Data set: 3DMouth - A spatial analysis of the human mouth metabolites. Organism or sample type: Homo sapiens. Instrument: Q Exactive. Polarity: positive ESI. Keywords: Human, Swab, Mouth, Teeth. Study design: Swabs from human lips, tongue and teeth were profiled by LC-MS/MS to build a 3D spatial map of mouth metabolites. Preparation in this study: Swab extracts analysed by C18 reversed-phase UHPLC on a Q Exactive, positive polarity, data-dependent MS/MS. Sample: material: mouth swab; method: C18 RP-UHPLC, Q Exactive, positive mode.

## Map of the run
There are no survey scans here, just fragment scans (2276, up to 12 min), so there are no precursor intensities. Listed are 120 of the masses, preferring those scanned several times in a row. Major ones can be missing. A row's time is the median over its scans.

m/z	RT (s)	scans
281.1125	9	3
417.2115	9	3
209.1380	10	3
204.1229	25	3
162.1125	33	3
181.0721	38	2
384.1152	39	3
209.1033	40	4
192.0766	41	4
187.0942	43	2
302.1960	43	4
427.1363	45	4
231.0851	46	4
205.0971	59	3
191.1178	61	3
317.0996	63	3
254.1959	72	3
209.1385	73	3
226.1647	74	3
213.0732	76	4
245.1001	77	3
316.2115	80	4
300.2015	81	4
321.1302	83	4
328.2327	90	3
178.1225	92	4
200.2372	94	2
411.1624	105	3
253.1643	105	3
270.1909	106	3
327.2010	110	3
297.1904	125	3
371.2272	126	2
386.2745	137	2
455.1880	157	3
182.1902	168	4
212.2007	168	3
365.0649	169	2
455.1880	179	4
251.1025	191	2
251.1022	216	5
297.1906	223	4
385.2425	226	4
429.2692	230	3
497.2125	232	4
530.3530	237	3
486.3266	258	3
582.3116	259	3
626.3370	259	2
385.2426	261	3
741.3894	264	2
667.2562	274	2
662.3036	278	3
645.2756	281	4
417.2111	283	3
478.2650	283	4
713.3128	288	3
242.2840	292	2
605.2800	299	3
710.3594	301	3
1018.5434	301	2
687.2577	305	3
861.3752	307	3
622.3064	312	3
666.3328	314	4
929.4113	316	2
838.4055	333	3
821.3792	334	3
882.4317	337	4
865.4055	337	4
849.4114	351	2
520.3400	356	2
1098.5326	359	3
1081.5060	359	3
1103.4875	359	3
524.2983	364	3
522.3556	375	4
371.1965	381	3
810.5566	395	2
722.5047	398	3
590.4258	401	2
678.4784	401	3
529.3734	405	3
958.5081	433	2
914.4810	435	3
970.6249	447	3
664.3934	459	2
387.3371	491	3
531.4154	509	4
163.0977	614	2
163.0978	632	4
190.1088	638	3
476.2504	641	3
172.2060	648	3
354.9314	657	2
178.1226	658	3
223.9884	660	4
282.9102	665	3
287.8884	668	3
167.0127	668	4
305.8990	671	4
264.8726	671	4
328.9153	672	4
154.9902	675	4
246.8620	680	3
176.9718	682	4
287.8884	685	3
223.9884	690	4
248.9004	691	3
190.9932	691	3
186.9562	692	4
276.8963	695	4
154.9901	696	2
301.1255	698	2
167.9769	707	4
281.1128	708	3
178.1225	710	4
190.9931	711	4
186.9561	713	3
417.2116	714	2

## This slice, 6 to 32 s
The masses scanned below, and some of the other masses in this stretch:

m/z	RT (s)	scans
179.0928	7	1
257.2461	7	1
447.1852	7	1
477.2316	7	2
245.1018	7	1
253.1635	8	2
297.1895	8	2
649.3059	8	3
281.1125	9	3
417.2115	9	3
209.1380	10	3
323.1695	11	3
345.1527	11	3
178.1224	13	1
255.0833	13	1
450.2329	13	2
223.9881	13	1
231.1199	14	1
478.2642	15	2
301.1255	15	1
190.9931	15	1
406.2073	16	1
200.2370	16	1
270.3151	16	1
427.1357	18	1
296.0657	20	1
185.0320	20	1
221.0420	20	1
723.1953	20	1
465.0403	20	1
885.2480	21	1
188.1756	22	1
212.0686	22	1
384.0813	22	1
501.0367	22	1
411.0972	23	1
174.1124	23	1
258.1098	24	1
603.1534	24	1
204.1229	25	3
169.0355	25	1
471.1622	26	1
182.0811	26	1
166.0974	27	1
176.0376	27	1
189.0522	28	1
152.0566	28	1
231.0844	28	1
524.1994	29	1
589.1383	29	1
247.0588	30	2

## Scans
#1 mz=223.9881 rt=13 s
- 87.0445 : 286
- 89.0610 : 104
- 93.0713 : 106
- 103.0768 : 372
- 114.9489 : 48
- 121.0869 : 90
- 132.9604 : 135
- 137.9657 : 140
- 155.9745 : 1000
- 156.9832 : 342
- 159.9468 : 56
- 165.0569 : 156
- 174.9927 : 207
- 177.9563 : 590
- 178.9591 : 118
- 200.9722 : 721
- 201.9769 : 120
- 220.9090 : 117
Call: Reads as inorganic or metal-containing ion.

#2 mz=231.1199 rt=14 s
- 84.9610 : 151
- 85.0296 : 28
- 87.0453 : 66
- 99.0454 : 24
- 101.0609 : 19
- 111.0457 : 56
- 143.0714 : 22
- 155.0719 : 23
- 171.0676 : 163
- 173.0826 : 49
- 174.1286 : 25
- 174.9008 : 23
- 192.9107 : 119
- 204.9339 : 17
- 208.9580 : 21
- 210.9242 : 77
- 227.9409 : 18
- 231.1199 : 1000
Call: Ion formula probably C9H20NaO5+. A better scan would help confirm this.

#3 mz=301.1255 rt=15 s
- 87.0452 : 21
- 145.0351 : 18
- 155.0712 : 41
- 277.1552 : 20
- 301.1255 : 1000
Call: Ion formula probably C12H22NaO7+. A better scan would help confirm this.
Fragment ions: 301.1255: C12H22NaO7+ precursor; 87.0452: C4H7O2+

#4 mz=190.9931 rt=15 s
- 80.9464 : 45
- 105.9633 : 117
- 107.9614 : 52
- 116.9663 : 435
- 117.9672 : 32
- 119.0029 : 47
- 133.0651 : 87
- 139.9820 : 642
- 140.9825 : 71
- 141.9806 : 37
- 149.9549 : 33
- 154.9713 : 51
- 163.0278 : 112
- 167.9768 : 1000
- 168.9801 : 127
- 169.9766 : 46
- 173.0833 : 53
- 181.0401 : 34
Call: Reads as inorganic or metal-containing ion.

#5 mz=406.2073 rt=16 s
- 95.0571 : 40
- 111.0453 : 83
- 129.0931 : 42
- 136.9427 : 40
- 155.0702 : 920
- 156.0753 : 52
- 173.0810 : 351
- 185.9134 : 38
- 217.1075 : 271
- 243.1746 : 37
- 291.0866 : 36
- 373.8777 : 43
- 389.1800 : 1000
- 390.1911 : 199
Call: [M+NH4]+ of C18H28O9; a weak lead is 1,4,7,14,17-pentaoxacyclotricosane-8,13,18,23-tetrone, O=C1CCCCC(=O)OCCOC(=O)CCCCC(=O)OCCOCCO1 or something close to it. Likely class: Carboxylic acids and derivatives.
Fragment ions: 390.1911: C18H30O9+•; 389.1800: C18H29O9+ (NH3 lost); 217.1075: C10H17O5+; 111.0453: C6H7O2+
Structure candidates for C18H28O9 [M+NH4]+, most likely first: 1,4,7,14,17-pentaoxacyclotricosane-8,13,18,23-tetrone, O=C1CCCCC(=O)OCCOC(=O)CCCCC(=O)OCCOCCO1: 0.38; something else: 0.62

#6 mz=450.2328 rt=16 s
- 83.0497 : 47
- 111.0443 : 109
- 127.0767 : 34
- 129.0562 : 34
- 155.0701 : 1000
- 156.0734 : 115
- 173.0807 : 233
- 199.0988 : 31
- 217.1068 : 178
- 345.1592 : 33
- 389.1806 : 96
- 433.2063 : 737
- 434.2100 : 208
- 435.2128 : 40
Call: Likely 1,4,7,14,17,20-hexaoxacyclohexacosane-8,13,21,26-tetrone, O=C1CCCCC(=O)OCCOCCOC(=O)CCCCC(=O)OCCOCCO1 (C20H32O10, [M+NH4]+).
Fragment ions: 433.2063: C20H33O10+ (NH3 lost); 389.1806: C18H29O9+ (C2H7NO lost); 217.1068: C10H17O5+; 111.0443: C6H7O2+; 83.0497: C5H7O+
Structure candidates for C20H32O10 [M+NH4]+, most likely first: 1,4,7,14,17,20-hexaoxacyclohexacosane-8,13,21,26-tetrone, O=C1CCCCC(=O)OCCOCCOC(=O)CCCCC(=O)OCCOCCO1: 0.74; something else: 0.26

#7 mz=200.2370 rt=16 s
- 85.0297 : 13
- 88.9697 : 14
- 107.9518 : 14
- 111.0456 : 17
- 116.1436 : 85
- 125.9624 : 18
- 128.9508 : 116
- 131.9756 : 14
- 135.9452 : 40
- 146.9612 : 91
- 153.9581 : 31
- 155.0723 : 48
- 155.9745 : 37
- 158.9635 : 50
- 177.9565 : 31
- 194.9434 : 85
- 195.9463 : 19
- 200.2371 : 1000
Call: Ion formula probably C13H30N+. A better scan would help confirm this.

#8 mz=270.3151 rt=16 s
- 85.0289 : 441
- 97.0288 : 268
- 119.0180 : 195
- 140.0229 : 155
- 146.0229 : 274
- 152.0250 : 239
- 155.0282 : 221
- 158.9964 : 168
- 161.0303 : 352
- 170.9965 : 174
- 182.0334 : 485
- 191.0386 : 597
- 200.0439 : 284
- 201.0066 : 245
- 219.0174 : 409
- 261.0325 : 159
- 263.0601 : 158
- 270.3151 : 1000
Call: Ion formula probably C18H40N+. A better scan would help confirm this. Much of the strong signal is not assigned to this ion.

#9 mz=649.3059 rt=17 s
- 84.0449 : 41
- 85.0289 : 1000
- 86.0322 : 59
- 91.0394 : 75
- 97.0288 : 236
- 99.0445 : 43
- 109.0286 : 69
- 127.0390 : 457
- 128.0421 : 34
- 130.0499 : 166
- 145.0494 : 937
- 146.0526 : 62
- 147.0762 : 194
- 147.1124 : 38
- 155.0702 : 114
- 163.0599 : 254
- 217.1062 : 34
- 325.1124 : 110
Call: Fragments with one fitting formula: 147.0762 C5H11N2O3+, 130.0499 C5H8NO3+, 109.0286 C6H5O2+, 97.0288 C5H5O2+, 91.0394 C3H7O3+, 85.0289 C4H5O2+.

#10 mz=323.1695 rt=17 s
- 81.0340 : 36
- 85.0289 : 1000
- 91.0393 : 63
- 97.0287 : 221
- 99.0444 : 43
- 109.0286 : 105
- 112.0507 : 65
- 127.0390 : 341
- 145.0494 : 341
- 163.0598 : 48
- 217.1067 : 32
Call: C14H27O8+; most likely C14H26O8 as [M+H]+. No structure assigned.
Fragment ions: 163.0598: C6H11O5+; 145.0494: C6H9O4+; 127.0390: C6H7O3+; 109.0286: C6H5O2+; 99.0444: C5H7O2+; 97.0287: C5H5O2+; 91.0393: C3H7O3+; 85.0289: C4H5O2+

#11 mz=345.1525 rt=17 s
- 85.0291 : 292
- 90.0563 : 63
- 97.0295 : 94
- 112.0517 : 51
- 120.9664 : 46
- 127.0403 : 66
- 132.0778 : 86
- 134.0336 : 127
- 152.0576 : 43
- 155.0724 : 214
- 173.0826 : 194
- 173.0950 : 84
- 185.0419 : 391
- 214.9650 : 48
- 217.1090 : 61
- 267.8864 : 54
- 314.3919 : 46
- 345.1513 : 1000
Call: Ion formula probably C14H26NaO8+. Another ion of the same compound would help confirm this.
Fragment ions: 345.1513: C14H26NaO8+ precursor; 185.0419: C6H10NaO5+; 97.0295: C5H5O2+; 85.0291: C4H5O2+

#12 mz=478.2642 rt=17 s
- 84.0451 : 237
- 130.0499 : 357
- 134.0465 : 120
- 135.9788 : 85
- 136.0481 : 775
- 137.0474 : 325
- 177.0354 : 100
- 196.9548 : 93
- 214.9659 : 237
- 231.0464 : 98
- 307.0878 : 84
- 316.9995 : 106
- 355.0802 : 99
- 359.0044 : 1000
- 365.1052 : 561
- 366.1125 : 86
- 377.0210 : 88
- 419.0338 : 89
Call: Fragments with one fitting formula: 130.0499 C5H8NO3+, 84.0451 C4H6NO+. Often a marker: 84.0451 (glutamate or glutamine fragment); isomers are possible.

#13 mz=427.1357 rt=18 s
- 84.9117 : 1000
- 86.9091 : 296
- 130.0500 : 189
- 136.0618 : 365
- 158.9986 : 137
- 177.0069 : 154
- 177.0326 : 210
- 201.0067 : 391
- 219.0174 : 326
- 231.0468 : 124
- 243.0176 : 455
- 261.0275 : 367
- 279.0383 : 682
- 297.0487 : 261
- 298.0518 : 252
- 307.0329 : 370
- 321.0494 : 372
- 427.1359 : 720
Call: Ion formula probably C18H28KO9+. Another ion of the same compound would help confirm this. Much of the strong signal is not assigned to this ion.

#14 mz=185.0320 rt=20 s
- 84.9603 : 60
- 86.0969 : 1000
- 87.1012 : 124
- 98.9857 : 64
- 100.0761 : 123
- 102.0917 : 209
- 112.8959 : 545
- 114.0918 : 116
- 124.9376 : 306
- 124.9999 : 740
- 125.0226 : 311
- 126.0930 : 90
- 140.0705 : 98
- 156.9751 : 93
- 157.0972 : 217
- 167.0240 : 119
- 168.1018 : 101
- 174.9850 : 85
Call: No annotation.

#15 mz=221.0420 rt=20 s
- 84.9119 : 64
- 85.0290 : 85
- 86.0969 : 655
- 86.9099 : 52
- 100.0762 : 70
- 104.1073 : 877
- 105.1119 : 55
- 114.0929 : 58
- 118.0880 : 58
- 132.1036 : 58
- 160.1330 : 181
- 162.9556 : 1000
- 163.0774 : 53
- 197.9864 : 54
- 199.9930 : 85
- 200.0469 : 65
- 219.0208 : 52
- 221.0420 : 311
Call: Fragments with one fitting formula: 85.0290 C4H5O2+.

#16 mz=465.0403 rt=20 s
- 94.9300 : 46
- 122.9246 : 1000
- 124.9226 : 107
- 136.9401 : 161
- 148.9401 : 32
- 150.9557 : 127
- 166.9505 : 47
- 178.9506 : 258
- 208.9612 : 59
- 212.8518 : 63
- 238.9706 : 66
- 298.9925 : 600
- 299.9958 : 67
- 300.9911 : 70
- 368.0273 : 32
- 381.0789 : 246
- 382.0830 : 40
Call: Reads as inorganic or metal-containing ion.

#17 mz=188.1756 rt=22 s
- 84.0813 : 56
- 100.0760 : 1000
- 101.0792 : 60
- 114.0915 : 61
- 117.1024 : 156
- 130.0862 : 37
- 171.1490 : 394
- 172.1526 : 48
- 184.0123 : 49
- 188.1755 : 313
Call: [M+H]+ of C9H21N3O; a weak lead is N1-Acetylspermidine, CC(=O)NCCCNCCCCN or something close to it. Likely class: Carboximidic acids and derivatives.
Fragment ions: 188.1755: C9H22N3O+ precursor; 171.1490: C9H19N2O+ (NH3 lost); 117.1024: C5H13N2O+ (C4H9N lost); 114.0915: C6H12NO+ (C3H10N2 lost); 100.0760: C5H10NO+ (C4H12N2 lost); 84.0813: C5H10N+
Structure candidates for C9H21N3O [M+H]+, most likely first: N1-Acetylspermidine, CC(=O)NCCCNCCCCN: 0.19; something else: 0.81

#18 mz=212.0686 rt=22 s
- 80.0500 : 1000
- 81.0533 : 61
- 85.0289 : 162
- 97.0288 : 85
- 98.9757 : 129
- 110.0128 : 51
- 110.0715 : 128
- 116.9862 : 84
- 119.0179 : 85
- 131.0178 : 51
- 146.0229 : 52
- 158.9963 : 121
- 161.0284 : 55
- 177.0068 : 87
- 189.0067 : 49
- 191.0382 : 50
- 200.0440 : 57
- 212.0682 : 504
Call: Ion formula probably C8H15KNO3+. Another ion of the same compound would help confirm this.
Fragment ions: 212.0682: C8H15KNO3+ precursor; 97.0288: C5H5O2+; 85.0289: C4H5O2+; 80.0500: C5H6N+

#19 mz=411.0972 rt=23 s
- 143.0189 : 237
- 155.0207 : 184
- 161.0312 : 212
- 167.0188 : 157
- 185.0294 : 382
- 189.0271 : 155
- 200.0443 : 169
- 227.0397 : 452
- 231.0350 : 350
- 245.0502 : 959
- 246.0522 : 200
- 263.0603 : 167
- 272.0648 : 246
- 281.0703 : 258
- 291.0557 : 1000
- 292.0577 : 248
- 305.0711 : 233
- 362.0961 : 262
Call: Neutral losses: C6H12O6 to 231.0350. Tentative formulas, best first: C16H19N4O7S+, score 0.28.

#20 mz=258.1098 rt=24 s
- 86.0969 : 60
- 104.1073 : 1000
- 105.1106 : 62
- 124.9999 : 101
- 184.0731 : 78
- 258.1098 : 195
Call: Tentative formulas, best first: C8H21NO6P+, score 0.66; C10H21KNO4+, score 0.21. Under C8H21NO6P+: peaks explained: 184.0731 C5H15NO4P+, 124.9999 C2H6O4P+, 104.1073 C5H14NO+, 86.0969 C5H12N+. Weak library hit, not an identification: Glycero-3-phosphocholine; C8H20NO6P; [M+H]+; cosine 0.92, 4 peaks.

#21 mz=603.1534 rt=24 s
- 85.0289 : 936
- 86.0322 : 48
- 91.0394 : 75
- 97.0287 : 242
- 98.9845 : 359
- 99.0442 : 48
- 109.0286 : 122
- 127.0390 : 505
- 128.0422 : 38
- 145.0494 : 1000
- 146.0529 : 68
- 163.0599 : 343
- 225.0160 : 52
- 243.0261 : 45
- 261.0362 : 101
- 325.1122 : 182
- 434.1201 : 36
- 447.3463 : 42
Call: Fragments with one fitting formula: 97.0287 C5H5O2+, 91.0394 C3H7O3+, 85.0289 C4H5O2+.

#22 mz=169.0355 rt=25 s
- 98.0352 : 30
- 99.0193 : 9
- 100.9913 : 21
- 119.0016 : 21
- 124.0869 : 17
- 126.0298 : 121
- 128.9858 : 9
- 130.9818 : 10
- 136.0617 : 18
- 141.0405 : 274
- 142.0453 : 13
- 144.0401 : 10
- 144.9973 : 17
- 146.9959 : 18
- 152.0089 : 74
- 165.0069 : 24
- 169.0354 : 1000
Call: [M+H]+ of C5H4N4O3; a weak lead is Uric acid, O=c1[nH]c(=O)c2[nH]c(O)nc2[nH]1 or something close to it. A better scan would help confirm this.
Fragment ions: 169.0354: C5H5N4O3+ precursor; 141.0405: C4H5N4O2+ (CO lost); 126.0298: C4H4N3O2+ (HNCO lost); 98.0352: C3H4N3O+ (C2HNO2 lost)

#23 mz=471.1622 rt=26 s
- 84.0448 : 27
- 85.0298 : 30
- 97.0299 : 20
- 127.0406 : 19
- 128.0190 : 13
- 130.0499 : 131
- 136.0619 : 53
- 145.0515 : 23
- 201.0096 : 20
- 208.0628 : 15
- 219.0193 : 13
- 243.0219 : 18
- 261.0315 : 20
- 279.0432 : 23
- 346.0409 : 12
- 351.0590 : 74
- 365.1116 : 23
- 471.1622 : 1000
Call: Ion formula probably C20H32KO10+. Another ion of the same compound would help confirm this.

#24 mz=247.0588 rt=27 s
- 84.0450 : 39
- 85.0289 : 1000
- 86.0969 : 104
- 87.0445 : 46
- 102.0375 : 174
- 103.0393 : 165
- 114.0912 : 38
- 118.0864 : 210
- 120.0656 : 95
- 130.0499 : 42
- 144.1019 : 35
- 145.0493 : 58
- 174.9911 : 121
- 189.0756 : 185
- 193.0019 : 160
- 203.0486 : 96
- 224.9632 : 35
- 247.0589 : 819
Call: Ion formula probably C9H12KN4O2+. Another ion of the same compound would help confirm this.
Fragment ions: 247.0589: C9H12KN4O2+ precursor; 174.9911: C6H4KN2O2+ (C3H8N2 lost); 87.0445: C4H7O2+; 85.0289: C4H5O2+

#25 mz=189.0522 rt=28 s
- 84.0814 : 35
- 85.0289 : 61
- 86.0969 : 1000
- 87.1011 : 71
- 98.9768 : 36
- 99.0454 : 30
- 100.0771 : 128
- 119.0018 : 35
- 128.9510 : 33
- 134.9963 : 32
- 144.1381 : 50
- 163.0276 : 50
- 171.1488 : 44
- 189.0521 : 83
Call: Fragments with one fitting formula: 85.0289 C4H5O2+.

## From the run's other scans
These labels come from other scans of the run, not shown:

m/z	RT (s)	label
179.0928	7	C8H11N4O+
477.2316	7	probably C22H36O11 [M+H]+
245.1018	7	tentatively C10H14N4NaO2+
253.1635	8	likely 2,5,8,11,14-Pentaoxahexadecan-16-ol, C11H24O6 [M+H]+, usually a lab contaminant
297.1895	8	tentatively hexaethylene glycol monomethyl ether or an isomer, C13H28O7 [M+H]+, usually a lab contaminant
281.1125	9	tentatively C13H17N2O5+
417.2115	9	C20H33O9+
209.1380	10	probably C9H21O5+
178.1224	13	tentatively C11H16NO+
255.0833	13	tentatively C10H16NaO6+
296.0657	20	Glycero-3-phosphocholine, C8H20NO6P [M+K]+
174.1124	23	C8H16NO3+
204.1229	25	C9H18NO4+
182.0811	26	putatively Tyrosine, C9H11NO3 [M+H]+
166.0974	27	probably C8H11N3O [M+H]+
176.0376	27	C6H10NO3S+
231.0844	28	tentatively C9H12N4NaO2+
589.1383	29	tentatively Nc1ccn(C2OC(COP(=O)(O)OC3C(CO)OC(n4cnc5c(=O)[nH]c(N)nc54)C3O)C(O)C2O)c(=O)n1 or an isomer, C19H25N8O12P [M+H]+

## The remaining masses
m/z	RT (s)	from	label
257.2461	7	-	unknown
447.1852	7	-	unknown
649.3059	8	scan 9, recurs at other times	unknown (perhaps background, or a peak's tail)
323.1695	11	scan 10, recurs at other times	probably C14H26O8 [M+H]+ (perhaps background, or a peak's tail)
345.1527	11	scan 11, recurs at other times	tentatively C14H26NaO8+ (perhaps background, or a peak's tail)
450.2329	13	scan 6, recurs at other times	likely 1,4,7,14,17,20-hexaoxacyclohexacosane-8,13,21,26-tetrone, C20H32O10 [M+NH4]+, usually a lab contaminant (perhaps background, or a peak's tail)
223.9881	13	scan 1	probably an inorganic or metal-containing ion
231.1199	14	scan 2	tentatively C9H20NaO5+
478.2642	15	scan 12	unknown
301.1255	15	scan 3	tentatively C12H22NaO7+
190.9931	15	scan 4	probably an inorganic or metal-containing ion
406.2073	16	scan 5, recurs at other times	tentatively 1,4,7,14,17-pentaoxacyclotricosane-8,13,18,23-tetrone or an isomer, C18H28O9 [M+NH4]+, usually a lab contaminant (perhaps background, or a peak's tail)
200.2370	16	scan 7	tentatively C13H30N+
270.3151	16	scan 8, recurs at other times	tentatively C18H40N+ (the spectrum may be mixed) (perhaps background, or a peak's tail)
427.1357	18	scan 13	tentatively C18H28KO9+ (the spectrum may be mixed)
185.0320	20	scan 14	unknown
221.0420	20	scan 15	unknown
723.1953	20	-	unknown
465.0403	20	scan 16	probably an inorganic or metal-containing ion
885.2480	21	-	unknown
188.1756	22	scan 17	tentatively N1-Acetylspermidine or an isomer, C9H21N3O [M+H]+
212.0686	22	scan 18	tentatively C8H15KNO3+
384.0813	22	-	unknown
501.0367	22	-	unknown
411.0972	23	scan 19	unknown
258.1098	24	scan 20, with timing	probably [M+H]+ of the molecule that gives 296.0657 (Glycero-3-phosphocholine)
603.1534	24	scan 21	unknown
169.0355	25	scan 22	tentatively Uric acid or an isomer, C5H4N4O3 [M+H]+
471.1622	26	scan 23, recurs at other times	tentatively C20H32KO10+ (perhaps background, or a peak's tail)
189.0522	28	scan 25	unknown
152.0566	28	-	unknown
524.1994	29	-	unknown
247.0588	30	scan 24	tentatively C9H12KN4O2+

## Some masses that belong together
- At 20 s, 2 masses probably come from one molecule, Glycero-3-phosphocholine (C8H20NO6P): 296.0657 [M+K]+ and 258.1098 [M+H]+.